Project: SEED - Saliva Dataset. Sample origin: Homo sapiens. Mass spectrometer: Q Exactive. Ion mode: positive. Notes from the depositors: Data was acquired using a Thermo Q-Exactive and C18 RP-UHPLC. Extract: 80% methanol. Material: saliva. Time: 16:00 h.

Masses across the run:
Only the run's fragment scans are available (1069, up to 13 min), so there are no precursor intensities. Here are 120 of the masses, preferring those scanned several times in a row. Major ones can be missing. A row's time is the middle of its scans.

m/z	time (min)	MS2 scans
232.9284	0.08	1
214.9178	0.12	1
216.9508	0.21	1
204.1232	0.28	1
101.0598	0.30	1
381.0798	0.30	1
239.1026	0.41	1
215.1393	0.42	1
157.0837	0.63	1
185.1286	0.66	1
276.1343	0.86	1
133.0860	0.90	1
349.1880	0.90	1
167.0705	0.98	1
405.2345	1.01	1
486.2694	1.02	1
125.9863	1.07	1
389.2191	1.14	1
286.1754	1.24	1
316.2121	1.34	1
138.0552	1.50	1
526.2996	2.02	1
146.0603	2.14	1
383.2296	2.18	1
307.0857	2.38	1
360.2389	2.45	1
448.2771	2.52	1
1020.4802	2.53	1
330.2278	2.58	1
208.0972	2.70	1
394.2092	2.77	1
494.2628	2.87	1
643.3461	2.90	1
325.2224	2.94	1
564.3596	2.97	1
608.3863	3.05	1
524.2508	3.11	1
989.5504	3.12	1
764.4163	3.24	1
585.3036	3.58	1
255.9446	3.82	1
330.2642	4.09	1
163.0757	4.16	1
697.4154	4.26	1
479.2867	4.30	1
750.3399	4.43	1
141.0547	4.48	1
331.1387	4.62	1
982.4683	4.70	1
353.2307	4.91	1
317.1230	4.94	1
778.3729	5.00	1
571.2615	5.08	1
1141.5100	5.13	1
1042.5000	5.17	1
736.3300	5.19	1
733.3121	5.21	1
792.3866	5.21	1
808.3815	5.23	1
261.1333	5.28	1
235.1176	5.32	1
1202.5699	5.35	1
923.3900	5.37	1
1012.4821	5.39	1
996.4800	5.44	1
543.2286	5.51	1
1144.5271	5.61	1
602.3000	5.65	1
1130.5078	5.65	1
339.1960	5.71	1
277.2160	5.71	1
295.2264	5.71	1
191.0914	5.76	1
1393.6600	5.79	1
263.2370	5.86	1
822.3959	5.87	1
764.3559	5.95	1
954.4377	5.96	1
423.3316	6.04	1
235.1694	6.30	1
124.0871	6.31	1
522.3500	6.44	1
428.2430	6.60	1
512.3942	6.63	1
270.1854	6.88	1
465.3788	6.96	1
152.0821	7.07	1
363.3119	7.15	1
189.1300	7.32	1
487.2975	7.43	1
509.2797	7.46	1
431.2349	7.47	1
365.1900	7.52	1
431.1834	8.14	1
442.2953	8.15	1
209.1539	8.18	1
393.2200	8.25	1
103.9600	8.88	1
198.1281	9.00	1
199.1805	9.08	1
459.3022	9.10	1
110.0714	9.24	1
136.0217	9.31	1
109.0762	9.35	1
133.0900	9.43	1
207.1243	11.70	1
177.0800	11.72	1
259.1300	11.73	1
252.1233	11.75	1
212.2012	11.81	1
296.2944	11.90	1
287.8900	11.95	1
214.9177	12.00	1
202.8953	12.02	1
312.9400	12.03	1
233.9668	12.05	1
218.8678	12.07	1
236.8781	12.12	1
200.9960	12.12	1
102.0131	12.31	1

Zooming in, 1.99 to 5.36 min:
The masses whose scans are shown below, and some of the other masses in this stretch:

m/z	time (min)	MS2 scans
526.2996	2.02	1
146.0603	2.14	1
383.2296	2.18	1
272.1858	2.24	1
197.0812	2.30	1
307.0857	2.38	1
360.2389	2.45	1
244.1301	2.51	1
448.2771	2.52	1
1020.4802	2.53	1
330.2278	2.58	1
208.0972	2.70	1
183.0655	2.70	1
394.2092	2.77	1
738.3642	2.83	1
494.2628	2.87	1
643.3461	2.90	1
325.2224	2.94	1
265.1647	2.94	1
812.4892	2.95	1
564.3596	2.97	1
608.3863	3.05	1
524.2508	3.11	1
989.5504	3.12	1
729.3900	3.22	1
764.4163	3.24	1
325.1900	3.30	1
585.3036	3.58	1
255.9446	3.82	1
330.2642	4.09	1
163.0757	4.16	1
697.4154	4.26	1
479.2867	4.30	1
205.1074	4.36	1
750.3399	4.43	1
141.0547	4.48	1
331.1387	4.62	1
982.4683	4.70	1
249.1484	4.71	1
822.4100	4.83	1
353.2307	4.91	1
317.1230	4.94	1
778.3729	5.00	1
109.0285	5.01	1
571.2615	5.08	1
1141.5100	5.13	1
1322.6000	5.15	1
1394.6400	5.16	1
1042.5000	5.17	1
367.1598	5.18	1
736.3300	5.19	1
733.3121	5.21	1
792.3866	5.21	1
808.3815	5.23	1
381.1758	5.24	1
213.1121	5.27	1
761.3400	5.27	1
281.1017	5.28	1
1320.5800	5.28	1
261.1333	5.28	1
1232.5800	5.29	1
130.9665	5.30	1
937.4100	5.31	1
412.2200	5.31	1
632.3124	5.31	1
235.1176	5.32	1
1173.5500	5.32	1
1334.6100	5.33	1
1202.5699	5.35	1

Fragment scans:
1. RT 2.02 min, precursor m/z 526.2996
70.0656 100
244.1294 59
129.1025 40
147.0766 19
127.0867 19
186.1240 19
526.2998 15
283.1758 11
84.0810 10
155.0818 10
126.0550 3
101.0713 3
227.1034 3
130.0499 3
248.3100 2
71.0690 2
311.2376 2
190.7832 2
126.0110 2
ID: The ion is C23H40N7O7+. Confidence 1.00. Class: Polypeptides.
Peak formulas, by exact mass: m/z 526.2998 C23H40N7O7+ precursor; m/z 244.1294 C10H18N3O4+; m/z 186.1240 C8H16N3O2+; m/z 155.0818 C7H11N2O2+; m/z 147.0766 C5H11N2O3+; m/z 129.1025 C6H13N2O+; m/z 127.0867 C6H11N2O+; m/z 84.0810 C5H10N+; m/z 70.0656 C4H8N+

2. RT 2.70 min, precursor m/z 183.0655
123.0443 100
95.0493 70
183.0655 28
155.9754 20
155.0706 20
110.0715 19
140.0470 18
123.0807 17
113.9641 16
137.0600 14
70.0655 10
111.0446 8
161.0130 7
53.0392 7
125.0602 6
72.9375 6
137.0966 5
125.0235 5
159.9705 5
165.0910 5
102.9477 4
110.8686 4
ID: Neutral losses: CO to 155.0706, CH2O2 to 137.0600, C2H4O2 to 123.0443. By mass alone: 155.0706 C8H11O3+, 125.0602 C7H9O2+, 125.0235 C6H5O3+, 123.0807 C8H11O+, 123.0443 C7H7O2+, 111.0446 C6H7O2+, 110.0715 C5H8N3+, 95.0493 C6H7O+, 53.0392 C4H5+. Possible markers: 110.0715 (histidine immonium).

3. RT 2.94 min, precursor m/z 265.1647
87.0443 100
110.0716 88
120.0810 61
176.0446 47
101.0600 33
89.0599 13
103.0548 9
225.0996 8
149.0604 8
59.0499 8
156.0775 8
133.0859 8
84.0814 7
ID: By mass alone: 133.0859 C6H13O3+, 120.0810 C8H10N+, 110.0716 C5H8N3+, 101.0600 C5H9O2+, 89.0599 C4H9O2+, 87.0443 C4H7O2+, 84.0814 C5H10N+, 59.0499 C3H7O+. Possible markers: 120.0810 (phenylalanine immonium), 110.0716 (histidine immonium).

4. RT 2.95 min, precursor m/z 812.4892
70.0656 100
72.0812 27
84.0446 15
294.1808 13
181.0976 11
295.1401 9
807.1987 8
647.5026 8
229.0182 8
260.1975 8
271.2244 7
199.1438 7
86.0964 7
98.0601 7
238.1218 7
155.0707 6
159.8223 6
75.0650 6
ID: By mass alone: 155.0707 C8H11O3+, 98.0601 C5H8NO+, 86.0964 C5H12N+, 84.0446 C4H6NO+, 72.0812 C4H10N+, 70.0656 C4H8N+. Possible markers: 84.0446 (glutamate or glutamine fragment), 70.0656 (proline immonium).

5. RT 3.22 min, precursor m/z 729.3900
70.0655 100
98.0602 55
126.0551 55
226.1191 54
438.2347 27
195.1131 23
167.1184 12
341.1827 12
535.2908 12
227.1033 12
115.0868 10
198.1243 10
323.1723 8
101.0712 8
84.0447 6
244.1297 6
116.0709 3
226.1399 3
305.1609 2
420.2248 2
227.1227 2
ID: Likely formula C35H52N8O9 ([M+H]+, ion C35H53N8O9+). Confidence 0.89.
Peak formulas, by exact mass: m/z 438.2347 C20H32N5O6+; m/z 244.1297 C10H18N3O4+; m/z 227.1033 C10H15N2O4+; m/z 226.1191 C10H16N3O3+; m/z 198.1243 C9H16N3O2+; m/z 195.1131 C10H15N2O2+; m/z 167.1184 C9H15N2O+; m/z 126.0551 C6H8NO2+; m/z 115.0868 C5H11N2O+; m/z 101.0712 C4H9N2O+; m/z 98.0602 C5H8NO+; m/z 84.0447 C4H6NO+; m/z 70.0655 C4H8N+
Structure candidates for C35H52N8O9 [M+H]+, most likely first: NC(=O)CCC(NC(=O)C1CCCN1C(=O)C1CCCN1C(=O)C1CCCN1C(=O)C1CCCN1C(=O)C1CCCN1)C(=O)N1CCCC1C(=O)O (in silico): 0.15; something else: 0.85

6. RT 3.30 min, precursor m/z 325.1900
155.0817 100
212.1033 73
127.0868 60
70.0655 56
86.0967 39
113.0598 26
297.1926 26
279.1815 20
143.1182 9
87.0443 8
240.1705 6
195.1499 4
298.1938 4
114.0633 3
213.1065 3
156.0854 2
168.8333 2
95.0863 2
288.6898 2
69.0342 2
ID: By mass alone: 155.0817 C7H11N2O2+, 143.1182 C7H15N2O+, 127.0868 C6H11N2O+, 113.0598 C6H9O2+, 87.0443 C4H7O2+, 86.0967 C5H12N+, 70.0655 C4H8N+. Possible markers: 86.0967 (leucine or isoleucine immonium), 70.0655 (proline immonium).

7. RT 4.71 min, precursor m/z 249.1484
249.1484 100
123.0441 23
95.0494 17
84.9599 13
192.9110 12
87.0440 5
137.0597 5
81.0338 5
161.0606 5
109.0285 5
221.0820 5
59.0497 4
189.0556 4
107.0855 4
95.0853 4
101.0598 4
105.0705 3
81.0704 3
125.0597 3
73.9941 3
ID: Best ion formula, uncertain: C15H21O3+. Confidence 0.76.
Peak formulas, by exact mass: m/z 249.1484 C15H21O3+ precursor; m/z 161.0606 C10H9O2+ (loss of C5H12O); m/z 137.0597 C8H9O2+ (loss of C7H12O); m/z 125.0597 C7H9O2+ (loss of C8H12O); m/z 123.0441 C7H7O2+ (loss of C8H14O); m/z 109.0285 C6H5O2+ (loss of C9H16O); m/z 107.0855 C8H11+ (loss of C7H10O3); m/z 105.0705 C8H9+ (loss of C7H12O3); m/z 101.0598 C5H9O2+ (loss of C10H12O); m/z 95.0853 C7H11+ (loss of C8H10O3); m/z 95.0494 C6H7O+ (loss of C9H14O2); m/z 87.0440 C4H7O2+ (loss of C11H14O); m/z 81.0704 C6H9+ (loss of C9H12O3); m/z 81.0338 C5H5O+ (loss of C10H16O2); m/z 59.0497 C3H7O+ (loss of C12H14O2)

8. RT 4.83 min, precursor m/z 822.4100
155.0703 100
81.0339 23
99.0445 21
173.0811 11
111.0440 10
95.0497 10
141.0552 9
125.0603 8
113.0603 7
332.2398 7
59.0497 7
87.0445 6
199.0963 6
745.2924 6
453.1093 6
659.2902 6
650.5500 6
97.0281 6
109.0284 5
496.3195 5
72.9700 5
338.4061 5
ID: Best ion formula, uncertain: C38H64NO18+. Confidence 0.51.
Peak formulas, by exact mass: m/z 659.2902 C31H47O15+ (loss of C7H17NO3); m/z 453.1093 C13H25O17+; m/z 199.0963 C10H15O4+; m/z 173.0811 C8H13O4+; m/z 155.0703 C8H11O3+; m/z 141.0552 C7H9O3+; m/z 125.0603 C7H9O2+; m/z 113.0603 C6H9O2+; m/z 111.0440 C6H7O2+; m/z 109.0284 C6H5O2+; m/z 99.0445 C5H7O2+; m/z 97.0281 C5H5O2+; m/z 95.0497 C6H7O+; m/z 87.0445 C4H7O2+; m/z 81.0339 C5H5O+; m/z 59.0497 C3H7O+

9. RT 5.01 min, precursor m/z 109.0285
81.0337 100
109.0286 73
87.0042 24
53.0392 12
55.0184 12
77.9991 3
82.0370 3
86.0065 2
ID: The ion is C6H5O2+. Confidence 1.00.
Peak formulas, by exact mass: m/z 109.0286 C6H5O2+ precursor; m/z 81.0337 C5H5O+ (loss of CO); m/z 55.0184 C3H3O+ (loss of C3H2O); m/z 53.0392 C4H5+ (loss of C2O2)
Structure candidates, most likely first: 1,4-benzoquinone, O=C1C=CC(=O)C=C1 as [M+H]+: 0.27; 5-Hydroxymethyl-2-furancarboxaldehyde, O=Cc1ccc(CO)o1 as [M+H-H2O]+: 0.10; 1,2-Benzoquinone, O=C1C=CC=CC1=O as [M+H]+: 0.06; something else: 0.57

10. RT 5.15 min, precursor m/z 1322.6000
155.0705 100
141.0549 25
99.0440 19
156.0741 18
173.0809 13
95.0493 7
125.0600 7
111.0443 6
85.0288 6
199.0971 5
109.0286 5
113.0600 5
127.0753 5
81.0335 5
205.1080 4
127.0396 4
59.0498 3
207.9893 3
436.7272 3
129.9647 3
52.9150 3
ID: By mass alone: 155.0705 C8H11O3+, 141.0549 C7H9O3+, 125.0600 C7H9O2+, 113.0600 C6H9O2+, 111.0443 C6H7O2+, 109.0286 C6H5O2+, 99.0440 C5H7O2+, 95.0493 C6H7O+, 85.0288 C4H5O2+.

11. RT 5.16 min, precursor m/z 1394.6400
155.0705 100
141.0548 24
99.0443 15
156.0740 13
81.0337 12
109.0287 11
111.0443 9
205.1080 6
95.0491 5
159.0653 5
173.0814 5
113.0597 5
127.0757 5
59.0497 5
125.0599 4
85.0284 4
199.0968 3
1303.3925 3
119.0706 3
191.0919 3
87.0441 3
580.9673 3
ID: By mass alone: 155.0705 C8H11O3+, 141.0548 C7H9O3+, 113.0597 C6H9O2+, 111.0443 C6H7O2+, 109.0287 C6H5O2+, 99.0443 C5H7O2+, 95.0491 C6H7O+, 81.0337 C5H5O+.

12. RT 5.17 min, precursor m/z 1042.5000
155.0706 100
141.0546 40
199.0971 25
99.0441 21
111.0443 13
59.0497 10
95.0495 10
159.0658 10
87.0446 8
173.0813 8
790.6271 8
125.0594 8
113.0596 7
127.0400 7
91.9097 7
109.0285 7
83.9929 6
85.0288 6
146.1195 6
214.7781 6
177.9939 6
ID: By mass alone: 173.0813 C8H13O4+, 155.0706 C8H11O3+, 141.0546 C7H9O3+, 113.0596 C6H9O2+, 111.0443 C6H7O2+, 109.0285 C6H5O2+, 99.0441 C5H7O2+, 95.0495 C6H7O+, 87.0446 C4H7O2+, 85.0288 C4H5O2+, 59.0497 C3H7O+.

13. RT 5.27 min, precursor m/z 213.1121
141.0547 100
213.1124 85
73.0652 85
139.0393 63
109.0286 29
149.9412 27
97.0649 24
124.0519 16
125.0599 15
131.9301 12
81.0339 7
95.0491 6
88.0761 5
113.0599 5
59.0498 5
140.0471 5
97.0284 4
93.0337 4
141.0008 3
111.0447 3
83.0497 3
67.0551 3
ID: Likely formula C11H16O4 ([M+H]+, ion C11H17O4+). Confidence 0.85.
Peak formulas, by exact mass: m/z 213.1124 C11H17O4+ precursor; m/z 141.0547 C7H9O3+ (loss of C4H8O); m/z 139.0393 C7H7O3+ (loss of C4H10O); m/z 125.0599 C7H9O2+ (loss of C4H8O2); m/z 124.0519 C7H8O2+•; m/z 113.0599 C6H9O2+ (loss of C5H8O2); m/z 109.0286 C6H5O2+ (loss of C5H12O2); m/z 97.0649 C6H9O+ (loss of C5H8O3); m/z 97.0284 C5H5O2+ (loss of C6H12O2); m/z 95.0491 C6H7O+ (loss of C5H10O3); m/z 81.0339 C5H5O+ (loss of C6H12O3); m/z 73.0652 C4H9O+ (loss of C7H8O3); m/z 59.0498 C3H7O+ (loss of C8H10O3)

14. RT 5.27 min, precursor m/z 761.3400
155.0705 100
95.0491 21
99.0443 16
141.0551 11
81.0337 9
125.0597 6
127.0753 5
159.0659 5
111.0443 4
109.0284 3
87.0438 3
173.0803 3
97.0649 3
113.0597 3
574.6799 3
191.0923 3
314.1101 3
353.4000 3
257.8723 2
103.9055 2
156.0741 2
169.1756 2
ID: By mass alone: 155.0705 C8H11O3+, 141.0551 C7H9O3+, 127.0753 C7H11O2+, 125.0597 C7H9O2+, 99.0443 C5H7O2+, 95.0491 C6H7O+, 81.0337 C5H5O+.

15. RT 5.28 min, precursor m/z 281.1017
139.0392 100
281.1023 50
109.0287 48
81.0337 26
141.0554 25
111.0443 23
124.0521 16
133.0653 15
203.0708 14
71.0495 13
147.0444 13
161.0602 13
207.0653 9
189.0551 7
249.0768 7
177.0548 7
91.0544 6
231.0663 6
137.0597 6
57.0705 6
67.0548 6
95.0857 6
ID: Best ion formula, uncertain: C14H17O6+. Confidence 0.56.
Peak formulas, by exact mass: m/z 281.1023 C14H17O6+ precursor; m/z 249.0768 C13H13O5+ (loss of CH4O); m/z 231.0663 C13H11O4+; m/z 207.0653 C11H11O4+ (loss of C3H6O2); m/z 203.0708 C12H11O3+ (loss of C2H6O3); m/z 189.0551 C11H9O3+ (loss of C3H8O3); m/z 177.0548 C10H9O3+ (loss of C4H8O3); m/z 161.0602 C10H9O2+ (loss of C4H8O4); m/z 147.0444 C9H7O2+ (loss of C5H10O4); m/z 141.0554 C7H9O3+ (loss of C7H8O3); m/z 139.0392 C7H7O3+ (loss of C7H10O3); m/z 137.0597 C8H9O2+ (loss of C6H8O4); m/z 133.0653 C9H9O+ (loss of C5H8O5); m/z 124.0521 C7H8O2+•; m/z 111.0443 C6H7O2+ (loss of C8H10O4); m/z 109.0287 C6H5O2+ (loss of C8H12O4); m/z 95.0857 C7H11+ (loss of C7H6O6); m/z 91.0544 C7H7+ (loss of C7H10O6); m/z 81.0337 C5H5O+; m/z 71.0495 C4H7O+; m/z 67.0548 C5H7+; m/z 57.0705 C4H9+

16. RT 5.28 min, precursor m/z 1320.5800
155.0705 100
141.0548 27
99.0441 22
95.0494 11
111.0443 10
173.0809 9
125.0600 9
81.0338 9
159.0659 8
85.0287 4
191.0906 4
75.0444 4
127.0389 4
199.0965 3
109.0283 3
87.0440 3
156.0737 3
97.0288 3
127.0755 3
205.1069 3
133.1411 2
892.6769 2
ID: By mass alone: 155.0705 C8H11O3+, 141.0548 C7H9O3+, 125.0600 C7H9O2+, 111.0443 C6H7O2+, 99.0441 C5H7O2+, 95.0494 C6H7O+, 81.0338 C5H5O+.

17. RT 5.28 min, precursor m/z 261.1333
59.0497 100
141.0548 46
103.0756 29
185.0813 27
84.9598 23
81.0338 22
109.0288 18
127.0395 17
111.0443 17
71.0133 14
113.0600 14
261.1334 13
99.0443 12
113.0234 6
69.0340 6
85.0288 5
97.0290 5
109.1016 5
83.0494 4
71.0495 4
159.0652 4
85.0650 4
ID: Best ion formula, uncertain: C12H21O6+. Confidence 0.72.
Peak formulas, by exact mass: m/z 261.1334 C12H21O6+ precursor; m/z 185.0813 C9H13O4+ (loss of C3H8O2); m/z 159.0652 C7H11O4+ (loss of C5H10O2); m/z 141.0548 C7H9O3+ (loss of C5H12O3); m/z 127.0395 C6H7O3+ (loss of C6H14O3); m/z 113.0600 C6H9O2+ (loss of C6H12O4); m/z 113.0234 C5H5O3+ (loss of C7H16O3); m/z 111.0443 C6H7O2+ (loss of C6H14O4); m/z 109.1016 C8H13+ (loss of C4H8O6); m/z 109.0288 C6H5O2+; m/z 103.0756 C5H11O2+ (loss of C7H10O4); m/z 99.0443 C5H7O2+ (loss of C7H14O4); m/z 97.0290 C5H5O2+ (loss of C7H16O4); m/z 85.0650 C5H9O+ (loss of C7H12O5); m/z 85.0288 C4H5O2+ (loss of C8H16O4); m/z 83.0494 C5H7O+ (loss of C7H14O5); m/z 81.0338 C5H5O+ (loss of C7H16O5); m/z 71.0495 C4H7O+ (loss of C8H14O5); m/z 71.0133 C3H3O2+ (loss of C9H18O4); m/z 69.0340 C4H5O+ (loss of C8H16O5); m/z 59.0497 C3H7O+

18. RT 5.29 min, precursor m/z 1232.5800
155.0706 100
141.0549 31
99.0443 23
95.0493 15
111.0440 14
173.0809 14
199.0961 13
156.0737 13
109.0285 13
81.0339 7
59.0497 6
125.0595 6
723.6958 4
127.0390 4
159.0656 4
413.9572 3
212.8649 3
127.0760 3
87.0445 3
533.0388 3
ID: By mass alone: 155.0706 C8H11O3+, 141.0549 C7H9O3+, 111.0440 C6H7O2+, 109.0285 C6H5O2+, 99.0443 C5H7O2+, 95.0493 C6H7O+, 81.0339 C5H5O+, 59.0497 C3H7O+.

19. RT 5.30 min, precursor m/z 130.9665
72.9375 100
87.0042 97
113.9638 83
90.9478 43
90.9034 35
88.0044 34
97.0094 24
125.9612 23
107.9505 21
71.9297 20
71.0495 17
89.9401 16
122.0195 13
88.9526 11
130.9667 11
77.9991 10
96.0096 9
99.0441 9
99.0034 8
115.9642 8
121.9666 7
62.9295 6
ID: Probably not a sample metabolite as such: iron adduct ion, FeC2H5NO2+. Confidence 0.97.

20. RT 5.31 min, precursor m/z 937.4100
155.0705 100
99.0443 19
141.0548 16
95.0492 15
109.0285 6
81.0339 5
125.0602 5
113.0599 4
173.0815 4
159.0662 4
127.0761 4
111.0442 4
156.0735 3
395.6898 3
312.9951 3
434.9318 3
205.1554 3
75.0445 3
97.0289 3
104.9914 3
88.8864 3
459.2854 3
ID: By mass alone: 155.0705 C8H11O3+, 141.0548 C7H9O3+, 125.0602 C7H9O2+, 109.0285 C6H5O2+, 99.0443 C5H7O2+, 95.0492 C6H7O+, 81.0339 C5H5O+.

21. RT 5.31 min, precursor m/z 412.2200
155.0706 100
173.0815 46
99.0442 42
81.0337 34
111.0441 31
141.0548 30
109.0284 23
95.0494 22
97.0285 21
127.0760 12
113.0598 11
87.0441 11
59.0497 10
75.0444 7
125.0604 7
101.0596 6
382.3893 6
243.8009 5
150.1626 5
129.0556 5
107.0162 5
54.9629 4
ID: Likely formula C17H30O10 ([M+NH4]+, ion C17H34NO10+). Confidence 0.85.
Peak formulas, by exact mass: m/z 173.0815 C8H13O4+; m/z 155.0706 C8H11O3+; m/z 141.0548 C7H9O3+; m/z 129.0556 C6H9O3+; m/z 127.0760 C7H11O2+; m/z 125.0604 C7H9O2+; m/z 113.0598 C6H9O2+; m/z 111.0441 C6H7O2+; m/z 109.0284 C6H5O2+; m/z 101.0596 C5H9O2+; m/z 99.0442 C5H7O2+; m/z 97.0285 C5H5O2+; m/z 95.0494 C6H7O+; m/z 87.0441 C4H7O2+; m/z 81.0337 C5H5O+; m/z 75.0444 C3H7O2+; m/z 59.0497 C3H7O+

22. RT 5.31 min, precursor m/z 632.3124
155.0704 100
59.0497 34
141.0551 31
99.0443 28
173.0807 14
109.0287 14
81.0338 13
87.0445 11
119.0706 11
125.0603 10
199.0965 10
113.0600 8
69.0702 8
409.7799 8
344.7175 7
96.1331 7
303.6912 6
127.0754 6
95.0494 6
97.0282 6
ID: Best ion formula, uncertain: C26H50NO16+. Confidence 0.71.
Peak formulas, by exact mass: m/z 199.0965 C10H15O4+; m/z 173.0807 C8H13O4+; m/z 155.0704 C8H11O3+; m/z 141.0551 C7H9O3+; m/z 127.0754 C7H11O2+; m/z 125.0603 C7H9O2+; m/z 119.0706 C5H11O3+; m/z 113.0600 C6H9O2+; m/z 109.0287 C6H5O2+; m/z 99.0443 C5H7O2+; m/z 97.0282 C5H5O2+; m/z 95.0494 C6H7O+; m/z 87.0445 C4H7O2+; m/z 81.0338 C5H5O+; m/z 69.0702 C5H9+; m/z 59.0497 C3H7O+

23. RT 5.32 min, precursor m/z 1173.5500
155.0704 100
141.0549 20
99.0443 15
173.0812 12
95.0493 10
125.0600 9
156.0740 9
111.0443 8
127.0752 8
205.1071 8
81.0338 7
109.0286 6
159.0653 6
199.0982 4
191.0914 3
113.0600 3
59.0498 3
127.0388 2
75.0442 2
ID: By mass alone: 155.0704 C8H11O3+, 141.0549 C7H9O3+, 125.0600 C7H9O2+, 111.0443 C6H7O2+, 109.0286 C6H5O2+, 99.0443 C5H7O2+, 95.0493 C6H7O+, 81.0338 C5H5O+.

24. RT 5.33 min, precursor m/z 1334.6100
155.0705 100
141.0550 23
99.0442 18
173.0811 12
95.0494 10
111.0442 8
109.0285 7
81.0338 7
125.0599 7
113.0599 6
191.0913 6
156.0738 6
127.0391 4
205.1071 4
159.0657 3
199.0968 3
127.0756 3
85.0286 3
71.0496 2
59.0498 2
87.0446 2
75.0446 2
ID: By mass alone: 155.0705 C8H11O3+, 141.0550 C7H9O3+, 125.0599 C7H9O2+, 113.0599 C6H9O2+, 111.0442 C6H7O2+, 109.0285 C6H5O2+, 99.0442 C5H7O2+, 95.0494 C6H7O+, 81.0338 C5H5O+.

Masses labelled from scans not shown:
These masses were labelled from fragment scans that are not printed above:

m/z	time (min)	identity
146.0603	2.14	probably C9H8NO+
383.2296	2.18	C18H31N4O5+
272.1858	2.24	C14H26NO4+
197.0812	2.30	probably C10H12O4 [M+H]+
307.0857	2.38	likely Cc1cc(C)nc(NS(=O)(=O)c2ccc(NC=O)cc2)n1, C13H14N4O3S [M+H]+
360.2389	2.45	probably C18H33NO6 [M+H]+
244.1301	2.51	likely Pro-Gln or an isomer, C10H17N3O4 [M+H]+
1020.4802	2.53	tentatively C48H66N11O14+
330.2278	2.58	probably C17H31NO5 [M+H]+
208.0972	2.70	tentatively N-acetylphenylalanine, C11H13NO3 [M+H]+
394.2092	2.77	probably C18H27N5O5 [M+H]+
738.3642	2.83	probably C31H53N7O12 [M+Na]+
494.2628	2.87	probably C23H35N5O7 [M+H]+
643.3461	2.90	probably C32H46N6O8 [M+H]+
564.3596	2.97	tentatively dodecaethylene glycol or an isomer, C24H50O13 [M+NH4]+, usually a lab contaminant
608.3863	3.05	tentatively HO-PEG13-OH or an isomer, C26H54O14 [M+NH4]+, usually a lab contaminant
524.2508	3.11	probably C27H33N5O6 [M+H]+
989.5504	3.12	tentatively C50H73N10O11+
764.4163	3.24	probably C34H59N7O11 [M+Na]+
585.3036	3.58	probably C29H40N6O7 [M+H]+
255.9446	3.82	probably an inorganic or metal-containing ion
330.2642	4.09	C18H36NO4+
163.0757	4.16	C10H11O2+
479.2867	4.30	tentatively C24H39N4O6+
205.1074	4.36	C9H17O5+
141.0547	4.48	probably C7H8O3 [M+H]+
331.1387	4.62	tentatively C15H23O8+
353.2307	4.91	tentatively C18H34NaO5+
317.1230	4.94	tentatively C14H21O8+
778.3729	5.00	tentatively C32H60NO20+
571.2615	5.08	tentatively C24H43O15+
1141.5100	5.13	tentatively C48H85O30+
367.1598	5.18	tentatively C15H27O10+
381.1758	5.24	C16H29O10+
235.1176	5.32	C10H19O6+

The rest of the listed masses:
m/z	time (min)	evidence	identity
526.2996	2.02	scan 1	C23H40N7O7+
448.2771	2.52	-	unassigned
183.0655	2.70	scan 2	unassigned
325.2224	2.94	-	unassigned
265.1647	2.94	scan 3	unassigned
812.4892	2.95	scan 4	unassigned
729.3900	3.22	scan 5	probably C35H52N8O9 [M+H]+
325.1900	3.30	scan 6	unassigned
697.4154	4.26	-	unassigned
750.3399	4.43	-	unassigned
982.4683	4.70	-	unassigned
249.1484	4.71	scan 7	tentatively C15H21O3+
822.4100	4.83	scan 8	tentatively C38H64NO18+
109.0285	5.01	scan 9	C6H5O2+
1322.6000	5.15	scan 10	unassigned
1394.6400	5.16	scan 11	unassigned
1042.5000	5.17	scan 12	unassigned
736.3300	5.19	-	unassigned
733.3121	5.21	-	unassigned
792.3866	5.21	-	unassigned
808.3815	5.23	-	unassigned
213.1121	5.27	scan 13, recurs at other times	probably C11H16O4 [M+H]+ (perhaps background, or a peak's tail)
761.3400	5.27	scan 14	unassigned
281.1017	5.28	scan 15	tentatively C14H17O6+
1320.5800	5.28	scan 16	unassigned
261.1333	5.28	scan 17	tentatively C12H21O6+
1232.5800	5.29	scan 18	unassigned
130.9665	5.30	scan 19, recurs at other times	probably an iron adduct ion (perhaps background, or a peak's tail)
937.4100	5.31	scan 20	unassigned
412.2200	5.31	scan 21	probably C17H30O10 [M+NH4]+
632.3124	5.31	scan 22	tentatively C26H50NO16+
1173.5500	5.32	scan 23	unassigned
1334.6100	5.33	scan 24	unassigned
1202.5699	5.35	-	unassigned